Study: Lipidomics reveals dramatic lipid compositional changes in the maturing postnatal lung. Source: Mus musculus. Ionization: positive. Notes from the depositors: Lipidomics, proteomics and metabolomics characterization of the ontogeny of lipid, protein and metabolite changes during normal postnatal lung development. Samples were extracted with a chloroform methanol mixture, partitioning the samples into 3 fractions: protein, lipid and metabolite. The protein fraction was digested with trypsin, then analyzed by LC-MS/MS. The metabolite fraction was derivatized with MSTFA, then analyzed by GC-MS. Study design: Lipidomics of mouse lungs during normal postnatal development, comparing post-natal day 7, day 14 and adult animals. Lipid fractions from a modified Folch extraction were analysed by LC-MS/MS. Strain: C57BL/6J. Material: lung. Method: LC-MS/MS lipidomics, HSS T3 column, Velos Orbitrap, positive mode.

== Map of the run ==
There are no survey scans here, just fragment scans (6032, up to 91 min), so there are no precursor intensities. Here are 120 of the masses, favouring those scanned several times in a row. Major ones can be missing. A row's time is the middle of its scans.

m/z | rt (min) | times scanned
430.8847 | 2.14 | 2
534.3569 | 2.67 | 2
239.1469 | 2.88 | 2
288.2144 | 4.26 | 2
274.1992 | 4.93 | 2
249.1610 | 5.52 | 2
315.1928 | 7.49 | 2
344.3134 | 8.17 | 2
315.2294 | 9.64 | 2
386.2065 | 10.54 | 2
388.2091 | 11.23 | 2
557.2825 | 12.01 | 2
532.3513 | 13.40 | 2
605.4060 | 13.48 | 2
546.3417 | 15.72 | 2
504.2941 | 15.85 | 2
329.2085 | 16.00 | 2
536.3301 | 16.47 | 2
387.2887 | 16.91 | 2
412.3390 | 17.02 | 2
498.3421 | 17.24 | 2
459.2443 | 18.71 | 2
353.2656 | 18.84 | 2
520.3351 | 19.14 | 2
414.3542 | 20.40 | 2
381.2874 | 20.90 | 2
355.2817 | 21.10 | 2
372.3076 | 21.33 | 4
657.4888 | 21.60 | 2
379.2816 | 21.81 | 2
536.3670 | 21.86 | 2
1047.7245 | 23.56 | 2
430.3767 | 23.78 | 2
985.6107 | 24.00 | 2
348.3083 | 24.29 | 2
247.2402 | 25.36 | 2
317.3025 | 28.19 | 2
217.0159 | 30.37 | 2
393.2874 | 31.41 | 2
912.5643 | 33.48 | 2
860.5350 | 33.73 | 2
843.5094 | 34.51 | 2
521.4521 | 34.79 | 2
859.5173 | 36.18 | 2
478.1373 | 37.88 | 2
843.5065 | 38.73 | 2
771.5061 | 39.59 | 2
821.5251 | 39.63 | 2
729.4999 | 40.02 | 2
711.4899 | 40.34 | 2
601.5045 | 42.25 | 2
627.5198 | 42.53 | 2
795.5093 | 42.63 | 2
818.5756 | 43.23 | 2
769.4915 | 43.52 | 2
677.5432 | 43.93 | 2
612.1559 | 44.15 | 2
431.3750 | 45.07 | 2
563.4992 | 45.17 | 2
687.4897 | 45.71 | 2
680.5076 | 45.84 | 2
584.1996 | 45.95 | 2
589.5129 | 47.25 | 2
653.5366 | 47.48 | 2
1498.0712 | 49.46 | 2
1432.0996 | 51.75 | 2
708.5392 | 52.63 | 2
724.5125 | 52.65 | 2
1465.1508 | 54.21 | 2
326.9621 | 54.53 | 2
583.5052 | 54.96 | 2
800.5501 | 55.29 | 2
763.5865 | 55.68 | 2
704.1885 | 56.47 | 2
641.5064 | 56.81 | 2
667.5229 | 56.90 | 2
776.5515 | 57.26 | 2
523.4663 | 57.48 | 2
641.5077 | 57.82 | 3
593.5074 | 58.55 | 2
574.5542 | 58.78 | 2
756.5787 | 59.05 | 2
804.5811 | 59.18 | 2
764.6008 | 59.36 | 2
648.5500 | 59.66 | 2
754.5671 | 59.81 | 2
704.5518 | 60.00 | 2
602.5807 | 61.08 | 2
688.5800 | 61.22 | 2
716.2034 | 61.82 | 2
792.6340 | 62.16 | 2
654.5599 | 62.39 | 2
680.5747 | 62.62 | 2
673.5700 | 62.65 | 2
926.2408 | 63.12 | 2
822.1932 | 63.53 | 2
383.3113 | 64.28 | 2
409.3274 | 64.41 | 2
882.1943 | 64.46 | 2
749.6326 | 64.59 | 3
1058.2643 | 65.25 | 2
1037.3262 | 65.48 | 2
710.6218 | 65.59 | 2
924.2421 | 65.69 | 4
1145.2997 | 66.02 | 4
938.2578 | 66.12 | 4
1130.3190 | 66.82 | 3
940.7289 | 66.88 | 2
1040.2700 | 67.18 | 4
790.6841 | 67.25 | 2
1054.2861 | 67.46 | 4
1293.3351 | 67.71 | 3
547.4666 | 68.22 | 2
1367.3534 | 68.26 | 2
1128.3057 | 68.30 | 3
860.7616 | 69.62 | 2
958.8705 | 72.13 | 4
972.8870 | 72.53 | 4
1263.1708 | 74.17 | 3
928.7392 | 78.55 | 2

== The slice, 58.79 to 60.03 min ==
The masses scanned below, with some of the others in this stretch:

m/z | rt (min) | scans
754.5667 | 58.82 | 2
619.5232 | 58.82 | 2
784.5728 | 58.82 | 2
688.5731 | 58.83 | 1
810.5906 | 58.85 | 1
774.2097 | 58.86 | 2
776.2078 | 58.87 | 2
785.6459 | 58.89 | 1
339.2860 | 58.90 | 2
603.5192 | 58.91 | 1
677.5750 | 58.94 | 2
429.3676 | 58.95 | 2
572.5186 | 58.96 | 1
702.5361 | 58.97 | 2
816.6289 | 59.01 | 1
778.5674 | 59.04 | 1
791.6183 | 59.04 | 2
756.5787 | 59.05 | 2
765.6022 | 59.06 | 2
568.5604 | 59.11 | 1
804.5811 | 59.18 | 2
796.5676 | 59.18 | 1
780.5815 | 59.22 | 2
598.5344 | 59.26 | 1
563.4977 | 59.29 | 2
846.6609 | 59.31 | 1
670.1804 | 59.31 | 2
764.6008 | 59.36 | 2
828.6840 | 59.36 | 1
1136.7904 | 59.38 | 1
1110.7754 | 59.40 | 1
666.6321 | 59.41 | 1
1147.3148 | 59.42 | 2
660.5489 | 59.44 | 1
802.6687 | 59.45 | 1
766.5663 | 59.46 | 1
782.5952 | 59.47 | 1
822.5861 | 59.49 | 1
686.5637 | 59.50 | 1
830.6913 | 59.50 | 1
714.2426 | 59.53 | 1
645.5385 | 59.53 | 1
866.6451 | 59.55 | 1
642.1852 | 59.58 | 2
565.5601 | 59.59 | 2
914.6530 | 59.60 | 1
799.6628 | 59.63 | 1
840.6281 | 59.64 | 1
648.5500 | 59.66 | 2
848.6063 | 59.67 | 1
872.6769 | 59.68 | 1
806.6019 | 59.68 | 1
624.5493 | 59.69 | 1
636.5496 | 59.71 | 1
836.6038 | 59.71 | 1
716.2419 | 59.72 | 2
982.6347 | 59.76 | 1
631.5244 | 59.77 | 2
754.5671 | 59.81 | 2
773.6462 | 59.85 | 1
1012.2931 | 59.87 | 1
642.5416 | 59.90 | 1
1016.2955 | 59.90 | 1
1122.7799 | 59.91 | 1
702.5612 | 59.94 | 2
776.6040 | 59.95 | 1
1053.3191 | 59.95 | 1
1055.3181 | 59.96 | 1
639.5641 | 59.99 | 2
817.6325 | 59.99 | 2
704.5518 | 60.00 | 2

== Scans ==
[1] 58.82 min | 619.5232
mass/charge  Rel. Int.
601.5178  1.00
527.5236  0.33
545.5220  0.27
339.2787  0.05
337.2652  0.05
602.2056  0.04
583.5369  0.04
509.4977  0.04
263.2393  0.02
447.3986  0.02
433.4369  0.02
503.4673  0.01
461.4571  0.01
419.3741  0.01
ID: Composition C39H71O5+; not identified further. This scan alone may not settle the call.

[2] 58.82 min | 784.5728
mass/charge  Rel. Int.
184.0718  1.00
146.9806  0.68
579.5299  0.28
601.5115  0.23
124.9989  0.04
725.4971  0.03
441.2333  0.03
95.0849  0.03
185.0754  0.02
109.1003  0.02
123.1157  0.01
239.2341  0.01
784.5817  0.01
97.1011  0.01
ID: Tentative composition C42H84NNaO8P+.
Peaks:
  m/z 784.5817 precursor
  m/z 601.5115 C37H70NaO4+ (loss of C5H14NO4P)
  m/z 146.9806 C2H5NaO4P+

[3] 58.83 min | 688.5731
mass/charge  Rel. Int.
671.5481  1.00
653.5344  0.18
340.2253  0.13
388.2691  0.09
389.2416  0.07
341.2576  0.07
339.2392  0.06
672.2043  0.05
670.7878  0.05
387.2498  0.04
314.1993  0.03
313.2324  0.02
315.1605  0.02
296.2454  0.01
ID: Tentative composition C43H76NO5+. What was isolated is the M+2 isotope of that ion.

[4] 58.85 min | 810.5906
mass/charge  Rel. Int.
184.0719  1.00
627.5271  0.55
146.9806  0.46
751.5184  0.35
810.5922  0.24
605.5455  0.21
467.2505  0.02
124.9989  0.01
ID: Neutral losses: C3H9N to 751.5184. Formula: undetermined. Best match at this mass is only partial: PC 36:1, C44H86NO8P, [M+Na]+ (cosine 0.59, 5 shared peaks).

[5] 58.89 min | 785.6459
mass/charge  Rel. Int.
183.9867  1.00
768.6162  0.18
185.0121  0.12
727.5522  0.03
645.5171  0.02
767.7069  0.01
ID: Tentative composition C45H90N2O6P+. This scan alone may not settle the call.

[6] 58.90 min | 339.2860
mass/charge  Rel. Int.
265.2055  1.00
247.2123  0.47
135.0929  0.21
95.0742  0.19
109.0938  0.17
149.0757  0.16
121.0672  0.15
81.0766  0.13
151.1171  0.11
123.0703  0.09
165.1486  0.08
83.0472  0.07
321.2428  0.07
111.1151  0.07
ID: Composition C21H39O3+; not identified further. This scan alone may not settle the call. Much of the strong signal is not assigned to this ion.

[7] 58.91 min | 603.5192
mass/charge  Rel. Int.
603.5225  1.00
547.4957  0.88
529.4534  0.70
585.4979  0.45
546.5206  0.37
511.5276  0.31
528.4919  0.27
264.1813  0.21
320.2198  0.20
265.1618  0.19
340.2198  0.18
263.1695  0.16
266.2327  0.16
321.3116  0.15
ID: Formula: undetermined. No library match.

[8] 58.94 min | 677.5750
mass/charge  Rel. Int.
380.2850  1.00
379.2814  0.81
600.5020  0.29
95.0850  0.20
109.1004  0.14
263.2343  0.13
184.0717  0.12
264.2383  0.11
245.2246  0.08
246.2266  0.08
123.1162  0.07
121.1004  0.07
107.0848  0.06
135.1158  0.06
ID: Fragments with one fitting formula: 135.1158 C10H15+, 123.1162 C9H15+, 121.1004 C9H13+, 109.1004 C8H13+, 107.0848 C8H11+, 95.0850 C7H11+. Formula: undetermined. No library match.

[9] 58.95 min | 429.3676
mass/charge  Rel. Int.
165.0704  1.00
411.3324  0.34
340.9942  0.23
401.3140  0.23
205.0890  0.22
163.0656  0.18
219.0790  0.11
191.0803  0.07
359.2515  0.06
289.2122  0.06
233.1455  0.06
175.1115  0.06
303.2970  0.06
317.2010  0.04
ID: Composition C29H49O2+; not identified further. This scan alone may not settle the call. Much of the strong signal is not assigned to this ion.

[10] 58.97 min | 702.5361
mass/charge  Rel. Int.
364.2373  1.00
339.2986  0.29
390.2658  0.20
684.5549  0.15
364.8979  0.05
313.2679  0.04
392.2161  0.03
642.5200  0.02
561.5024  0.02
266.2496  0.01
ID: C39H77NO7P+; most likely C39H76NO7P as [M+H]+. No structure assigned. This scan alone may not settle the call.

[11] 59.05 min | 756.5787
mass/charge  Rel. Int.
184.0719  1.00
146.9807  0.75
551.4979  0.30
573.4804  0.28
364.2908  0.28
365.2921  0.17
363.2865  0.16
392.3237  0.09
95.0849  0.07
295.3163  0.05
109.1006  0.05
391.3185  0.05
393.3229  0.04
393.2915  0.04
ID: Fragments with one fitting formula: 109.1006 C8H13+, 95.0849 C7H11+. Formula: undetermined. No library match.

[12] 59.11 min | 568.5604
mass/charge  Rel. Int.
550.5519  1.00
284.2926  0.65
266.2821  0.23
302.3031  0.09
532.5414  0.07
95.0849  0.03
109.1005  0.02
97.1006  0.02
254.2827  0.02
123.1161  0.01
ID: Lipid Cer 36:0;O2 (C36H73NO3, [M+H]+); chains and positions are not fixed.
Peaks:
  m/z 550.5519 C36H72NO2+ (loss of H2O)
  m/z 532.5414 C36H70NO+ (loss of 2 H2O)
  m/z 302.3031 C18H40NO2+
  m/z 284.2926 C18H38NO+
  m/z 266.2821 C18H36N+

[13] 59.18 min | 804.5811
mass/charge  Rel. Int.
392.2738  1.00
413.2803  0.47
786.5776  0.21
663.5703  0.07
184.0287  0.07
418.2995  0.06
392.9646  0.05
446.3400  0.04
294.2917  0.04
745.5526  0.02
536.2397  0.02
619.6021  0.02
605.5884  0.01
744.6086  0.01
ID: Composition C47H83NO7P+; not identified further. This scan alone may not settle the call.

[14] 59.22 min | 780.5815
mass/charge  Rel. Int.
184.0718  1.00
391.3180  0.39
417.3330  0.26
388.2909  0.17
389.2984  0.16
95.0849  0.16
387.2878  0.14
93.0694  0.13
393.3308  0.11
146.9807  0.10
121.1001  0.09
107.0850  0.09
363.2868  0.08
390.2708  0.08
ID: Tentative composition C45H83NO7P+. This scan alone may not settle the call.
Peaks:
  m/z 417.3330 C27H45O3+
  m/z 391.3180 C25H43O3+
  m/z 387.2878 C25H39O3+
  m/z 363.2868 C23H39O3+
  m/z 184.0718 C5H15NO4P+
  m/z 121.1001 C9H13+
  m/z 107.0850 C8H11+
  m/z 95.0849 C7H11+
  m/z 93.0694 C7H9+

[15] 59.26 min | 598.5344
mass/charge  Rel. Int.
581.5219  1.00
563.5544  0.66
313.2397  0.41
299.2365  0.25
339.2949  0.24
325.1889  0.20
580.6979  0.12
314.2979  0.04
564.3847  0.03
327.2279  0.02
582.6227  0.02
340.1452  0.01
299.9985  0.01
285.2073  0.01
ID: Tentative composition C36H72NO5+. This scan alone may not settle the call. Much of the strong signal is not assigned to this ion.

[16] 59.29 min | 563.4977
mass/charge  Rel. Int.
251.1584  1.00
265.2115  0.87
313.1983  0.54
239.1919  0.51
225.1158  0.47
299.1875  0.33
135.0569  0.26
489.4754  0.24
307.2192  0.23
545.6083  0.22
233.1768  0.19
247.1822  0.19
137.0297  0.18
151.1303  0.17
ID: Composition C36H67O4+; not identified further. This scan alone may not settle the call. Much of the strong signal is not assigned to this ion.

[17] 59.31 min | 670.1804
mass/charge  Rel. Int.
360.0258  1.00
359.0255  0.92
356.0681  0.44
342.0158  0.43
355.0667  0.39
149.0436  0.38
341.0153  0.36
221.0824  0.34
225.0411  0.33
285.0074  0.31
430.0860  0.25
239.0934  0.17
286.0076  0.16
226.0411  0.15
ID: Likely siloxane background ion.

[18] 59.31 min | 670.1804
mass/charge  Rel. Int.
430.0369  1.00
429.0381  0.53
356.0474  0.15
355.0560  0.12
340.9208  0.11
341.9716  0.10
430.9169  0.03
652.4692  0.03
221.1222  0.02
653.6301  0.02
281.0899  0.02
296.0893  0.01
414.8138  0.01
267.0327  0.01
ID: Likely siloxane background ion. This scan alone may not settle the call.

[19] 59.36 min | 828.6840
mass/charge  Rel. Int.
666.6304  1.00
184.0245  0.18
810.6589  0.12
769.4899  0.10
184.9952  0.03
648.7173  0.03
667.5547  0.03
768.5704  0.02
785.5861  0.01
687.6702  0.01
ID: Tentative composition C48H94NO9+.

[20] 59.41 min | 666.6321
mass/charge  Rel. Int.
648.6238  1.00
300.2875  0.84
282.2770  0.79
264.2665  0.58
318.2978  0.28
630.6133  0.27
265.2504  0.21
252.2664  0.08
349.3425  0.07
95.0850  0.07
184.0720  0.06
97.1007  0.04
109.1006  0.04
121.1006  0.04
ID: Composition C42H84NO4+; not identified further.
Peaks:
  m/z 648.6238 C42H82NO3+ (loss of H2O)
  m/z 630.6133 C42H80NO2+ (loss of 2 H2O)
  m/z 318.2978 C18H40NO3+
  m/z 300.2875 C18H38NO2+
  m/z 282.2770 C18H36NO+
  m/z 265.2504 C18H33O+
  m/z 264.2665 C18H34N+
  m/z 252.2664 C17H34N+
  m/z 109.1006 C8H13+
  m/z 97.1007 C7H13+
  m/z 95.0850 C7H11+

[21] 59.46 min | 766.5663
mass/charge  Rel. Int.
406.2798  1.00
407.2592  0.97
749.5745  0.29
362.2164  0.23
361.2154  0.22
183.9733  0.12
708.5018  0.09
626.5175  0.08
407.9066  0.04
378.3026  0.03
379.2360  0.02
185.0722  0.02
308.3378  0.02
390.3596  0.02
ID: Tentative composition C44H81NO7P+. This scan alone may not settle the call.

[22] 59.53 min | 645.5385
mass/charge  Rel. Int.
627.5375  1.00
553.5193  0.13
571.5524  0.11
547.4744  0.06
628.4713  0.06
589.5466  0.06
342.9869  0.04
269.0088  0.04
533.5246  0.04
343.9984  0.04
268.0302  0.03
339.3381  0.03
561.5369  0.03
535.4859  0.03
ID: Tentative composition C41H73O5+.

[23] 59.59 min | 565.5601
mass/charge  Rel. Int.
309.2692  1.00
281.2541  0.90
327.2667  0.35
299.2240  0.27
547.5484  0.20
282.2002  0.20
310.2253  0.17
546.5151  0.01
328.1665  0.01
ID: Composition C36H73N2O2+; not identified further. This scan alone may not settle the call.

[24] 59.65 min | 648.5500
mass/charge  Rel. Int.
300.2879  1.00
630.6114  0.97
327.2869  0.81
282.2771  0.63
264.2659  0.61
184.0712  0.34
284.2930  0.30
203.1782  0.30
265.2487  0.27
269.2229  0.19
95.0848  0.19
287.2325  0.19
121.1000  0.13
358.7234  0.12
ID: Fragments with one fitting formula: 121.1000 C9H13+, 95.0848 C7H11+. Formula: undetermined. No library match.

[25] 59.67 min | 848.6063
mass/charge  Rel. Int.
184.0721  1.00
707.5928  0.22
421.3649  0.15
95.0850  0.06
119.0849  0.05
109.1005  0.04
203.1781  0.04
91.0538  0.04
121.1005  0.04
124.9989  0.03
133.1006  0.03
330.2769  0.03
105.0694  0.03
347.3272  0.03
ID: Level 4: C49H87NO8P+.
Peaks:
  m/z 707.5928 C47H79O4+ (loss of C2H8NO4P)
  m/z 421.3649 C27H49O3+
  m/z 203.1781 C15H23+
  m/z 184.0721 C5H15NO4P+
  m/z 119.0849 C9H11+
  m/z 109.1005 C8H13+
  m/z 95.0850 C7H11+

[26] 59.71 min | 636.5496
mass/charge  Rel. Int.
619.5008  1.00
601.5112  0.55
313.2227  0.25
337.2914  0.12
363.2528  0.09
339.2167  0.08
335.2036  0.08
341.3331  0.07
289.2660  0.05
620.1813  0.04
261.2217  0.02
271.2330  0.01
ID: Tentative composition C39H74NO5+. Much of the strong signal is not assigned to this ion.

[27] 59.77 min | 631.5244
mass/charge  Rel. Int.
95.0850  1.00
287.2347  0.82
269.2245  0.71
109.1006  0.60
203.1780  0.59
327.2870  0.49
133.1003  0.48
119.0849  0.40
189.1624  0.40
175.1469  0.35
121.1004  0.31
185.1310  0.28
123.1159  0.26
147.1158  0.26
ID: Tentative composition C40H71O5+.
Peaks:
  m/z 327.2870 C20H39O3+
  m/z 287.2347 C20H31O+
  m/z 269.2245 C20H29+
  m/z 203.1780 C15H23+
  m/z 189.1624 C14H21+
  m/z 185.1310 C14H17+
  m/z 175.1469 C13H19+
  m/z 147.1158 C11H15+
  m/z 133.1003 C10H13+
  m/z 123.1159 C9H15+
  m/z 121.1004 C9H13+
  m/z 119.0849 C9H11+
  m/z 109.1006 C8H13+
  m/z 95.0850 C7H11+

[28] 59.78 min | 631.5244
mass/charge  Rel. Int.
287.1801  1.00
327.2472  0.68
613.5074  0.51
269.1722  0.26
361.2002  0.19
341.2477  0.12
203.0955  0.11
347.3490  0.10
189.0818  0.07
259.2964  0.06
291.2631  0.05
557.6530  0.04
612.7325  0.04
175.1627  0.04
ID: Tentative composition C40H71O5+. This scan alone may not settle the call.

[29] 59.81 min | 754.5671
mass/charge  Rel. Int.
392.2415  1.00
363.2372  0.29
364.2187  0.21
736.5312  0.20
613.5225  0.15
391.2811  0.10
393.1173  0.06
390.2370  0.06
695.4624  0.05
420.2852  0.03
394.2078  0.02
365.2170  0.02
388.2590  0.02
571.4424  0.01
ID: Composition C43H81NO7P+; not identified further. This scan alone may not settle the call.

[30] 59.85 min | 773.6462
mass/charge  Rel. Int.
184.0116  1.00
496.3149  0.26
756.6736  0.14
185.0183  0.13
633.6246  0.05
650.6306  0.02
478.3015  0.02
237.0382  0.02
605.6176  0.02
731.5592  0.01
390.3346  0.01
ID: Tentatively the lipid SM 39:1;O2 (C44H89N2O6P, [M+H]+).
Peaks:
  m/z 633.6246 C41H81N2O2+ (loss of C3H9O4P)

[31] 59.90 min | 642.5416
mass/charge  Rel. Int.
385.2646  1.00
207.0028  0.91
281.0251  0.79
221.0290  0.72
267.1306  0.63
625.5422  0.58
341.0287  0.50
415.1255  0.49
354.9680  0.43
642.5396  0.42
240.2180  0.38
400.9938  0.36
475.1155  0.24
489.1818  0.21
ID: Tentative composition C41H72NO4+. This scan alone may not settle the call. Much of the strong signal is not assigned to this ion.

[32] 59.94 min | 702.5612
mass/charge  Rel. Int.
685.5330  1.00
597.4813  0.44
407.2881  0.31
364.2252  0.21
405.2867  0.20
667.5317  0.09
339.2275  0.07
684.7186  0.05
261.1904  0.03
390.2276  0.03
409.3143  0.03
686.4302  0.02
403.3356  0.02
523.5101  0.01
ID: Tentative composition C43H76NO6+.
Peaks:
  m/z 685.5330 C43H73O6+ (loss of NH3)
  m/z 364.2252 C24H30NO2+

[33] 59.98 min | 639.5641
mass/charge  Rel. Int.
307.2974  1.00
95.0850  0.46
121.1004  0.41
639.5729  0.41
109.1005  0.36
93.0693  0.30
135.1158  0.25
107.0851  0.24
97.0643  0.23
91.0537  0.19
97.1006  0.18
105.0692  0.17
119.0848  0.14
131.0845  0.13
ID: Tentative composition C43H75O3+.
Peaks:
  m/z 639.5729 precursor
  m/z 307.2974 C21H39O+
  m/z 135.1158 C10H15+
  m/z 131.0845 C10H11+
  m/z 121.1004 C9H13+
  m/z 119.0848 C9H11+
  m/z 109.1005 C8H13+
  m/z 107.0851 C8H11+
  m/z 105.0692 C8H9+
  m/z 97.1006 C7H13+
  m/z 97.0643 C6H9O+
  m/z 95.0850 C7H11+
  m/z 93.0693 C7H9+
  m/z 91.0537 C7H7+

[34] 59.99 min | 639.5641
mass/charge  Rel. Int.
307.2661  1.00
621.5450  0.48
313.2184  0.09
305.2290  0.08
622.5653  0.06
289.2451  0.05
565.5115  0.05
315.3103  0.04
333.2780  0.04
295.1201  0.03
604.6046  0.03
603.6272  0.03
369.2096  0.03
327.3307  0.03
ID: Tentative composition C43H75O3+. This scan alone may not settle the call.

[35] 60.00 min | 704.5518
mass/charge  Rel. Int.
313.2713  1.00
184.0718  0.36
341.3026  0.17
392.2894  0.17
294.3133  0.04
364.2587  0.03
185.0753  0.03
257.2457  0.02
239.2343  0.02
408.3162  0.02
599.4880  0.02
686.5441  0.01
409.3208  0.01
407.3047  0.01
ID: Tentatively the lipid PE O-34:1 (C39H78NO7P, [M+H]+).
Peaks:
  m/z 392.2894 C20H43NO4P+
  m/z 341.3026 C21H41O3+
  m/z 313.2713 C19H37O3+
  m/z 294.3133 C20H40N+
  m/z 184.0718 C5H15NO4P+

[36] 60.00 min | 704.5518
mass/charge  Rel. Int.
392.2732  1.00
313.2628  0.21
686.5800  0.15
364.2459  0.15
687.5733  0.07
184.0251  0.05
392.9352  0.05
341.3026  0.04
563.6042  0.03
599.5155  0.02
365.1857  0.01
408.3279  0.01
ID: Composition C39H79NO7P+; not identified further. This scan alone may not settle the call.

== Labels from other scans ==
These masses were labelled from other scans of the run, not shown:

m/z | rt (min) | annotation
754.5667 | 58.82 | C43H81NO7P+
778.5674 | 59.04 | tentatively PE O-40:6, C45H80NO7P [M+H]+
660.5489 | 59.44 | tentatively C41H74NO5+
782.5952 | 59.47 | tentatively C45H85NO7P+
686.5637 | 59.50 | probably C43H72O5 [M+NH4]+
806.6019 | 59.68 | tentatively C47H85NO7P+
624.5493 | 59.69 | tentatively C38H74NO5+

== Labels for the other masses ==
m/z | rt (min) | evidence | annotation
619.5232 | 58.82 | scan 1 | probably C39H71O5+
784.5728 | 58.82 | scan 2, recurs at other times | tentatively C42H84NNaO8P+ (perhaps background, or a peak's tail)
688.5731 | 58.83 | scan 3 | perhaps an isotope peak of C43H76NO5+
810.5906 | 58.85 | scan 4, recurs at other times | no label (perhaps background, or a peak's tail)
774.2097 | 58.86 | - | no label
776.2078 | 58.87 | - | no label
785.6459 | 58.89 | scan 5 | tentatively C45H90N2O6P+
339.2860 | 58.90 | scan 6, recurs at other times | probably C21H39O3+ (the spectrum may be mixed) (perhaps background, or a peak's tail)
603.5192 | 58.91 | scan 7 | no label
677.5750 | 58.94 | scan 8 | no label
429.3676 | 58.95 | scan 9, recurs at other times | probably C29H49O2+ (the spectrum may be mixed) (perhaps background, or a peak's tail)
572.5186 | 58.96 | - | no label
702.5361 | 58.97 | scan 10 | probably C39H76NO7P [M+H]+
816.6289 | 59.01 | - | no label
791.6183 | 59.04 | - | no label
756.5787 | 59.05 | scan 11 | no label
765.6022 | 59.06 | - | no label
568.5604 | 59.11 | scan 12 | Cer 36:0;O2, C36H73NO3 [M+H]+
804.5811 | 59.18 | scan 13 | probably C47H83NO7P+
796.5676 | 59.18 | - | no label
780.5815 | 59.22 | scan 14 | tentatively C45H83NO7P+
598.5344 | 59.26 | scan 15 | tentatively C36H72NO5+ (the spectrum may be mixed)
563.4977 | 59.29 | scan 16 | probably C36H67O4+ (the spectrum may be mixed)
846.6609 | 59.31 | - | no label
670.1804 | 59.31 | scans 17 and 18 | probably a siloxane background ion
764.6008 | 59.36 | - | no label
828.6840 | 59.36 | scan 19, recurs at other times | tentatively C48H94NO9+ (perhaps background, or a peak's tail)
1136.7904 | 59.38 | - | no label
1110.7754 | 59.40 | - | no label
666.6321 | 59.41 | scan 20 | C42H84NO4+
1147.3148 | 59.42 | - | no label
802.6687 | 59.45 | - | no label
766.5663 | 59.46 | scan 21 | tentatively C44H81NO7P+
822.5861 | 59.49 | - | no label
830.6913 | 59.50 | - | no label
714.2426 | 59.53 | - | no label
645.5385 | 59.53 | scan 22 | tentatively C41H73O5+
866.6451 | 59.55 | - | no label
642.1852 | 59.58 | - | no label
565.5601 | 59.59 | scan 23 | probably C36H73N2O2+
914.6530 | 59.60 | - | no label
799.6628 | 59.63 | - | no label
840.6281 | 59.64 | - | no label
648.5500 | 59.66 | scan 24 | no label
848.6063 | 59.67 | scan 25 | C49H87NO8P+
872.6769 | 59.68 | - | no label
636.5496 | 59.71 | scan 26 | tentatively C39H74NO5+ (the spectrum may be mixed)
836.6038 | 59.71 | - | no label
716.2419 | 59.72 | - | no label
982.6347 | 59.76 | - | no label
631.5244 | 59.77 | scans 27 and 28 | tentatively C40H71O5+
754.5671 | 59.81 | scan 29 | probably C43H81NO7P+
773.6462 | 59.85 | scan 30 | tentatively SM 39:1;O2, C44H89N2O6P [M+H]+
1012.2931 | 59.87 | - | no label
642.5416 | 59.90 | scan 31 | tentatively C41H72NO4+ (the spectrum may be mixed)
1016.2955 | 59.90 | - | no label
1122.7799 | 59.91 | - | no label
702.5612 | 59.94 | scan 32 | tentatively C43H76NO6+
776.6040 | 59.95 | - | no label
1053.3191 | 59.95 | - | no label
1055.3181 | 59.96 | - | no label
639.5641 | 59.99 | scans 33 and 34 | tentatively C43H75O3+
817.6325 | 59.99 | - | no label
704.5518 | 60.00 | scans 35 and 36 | tentatively PE O-34:1, C39H78NO7P [M+H]+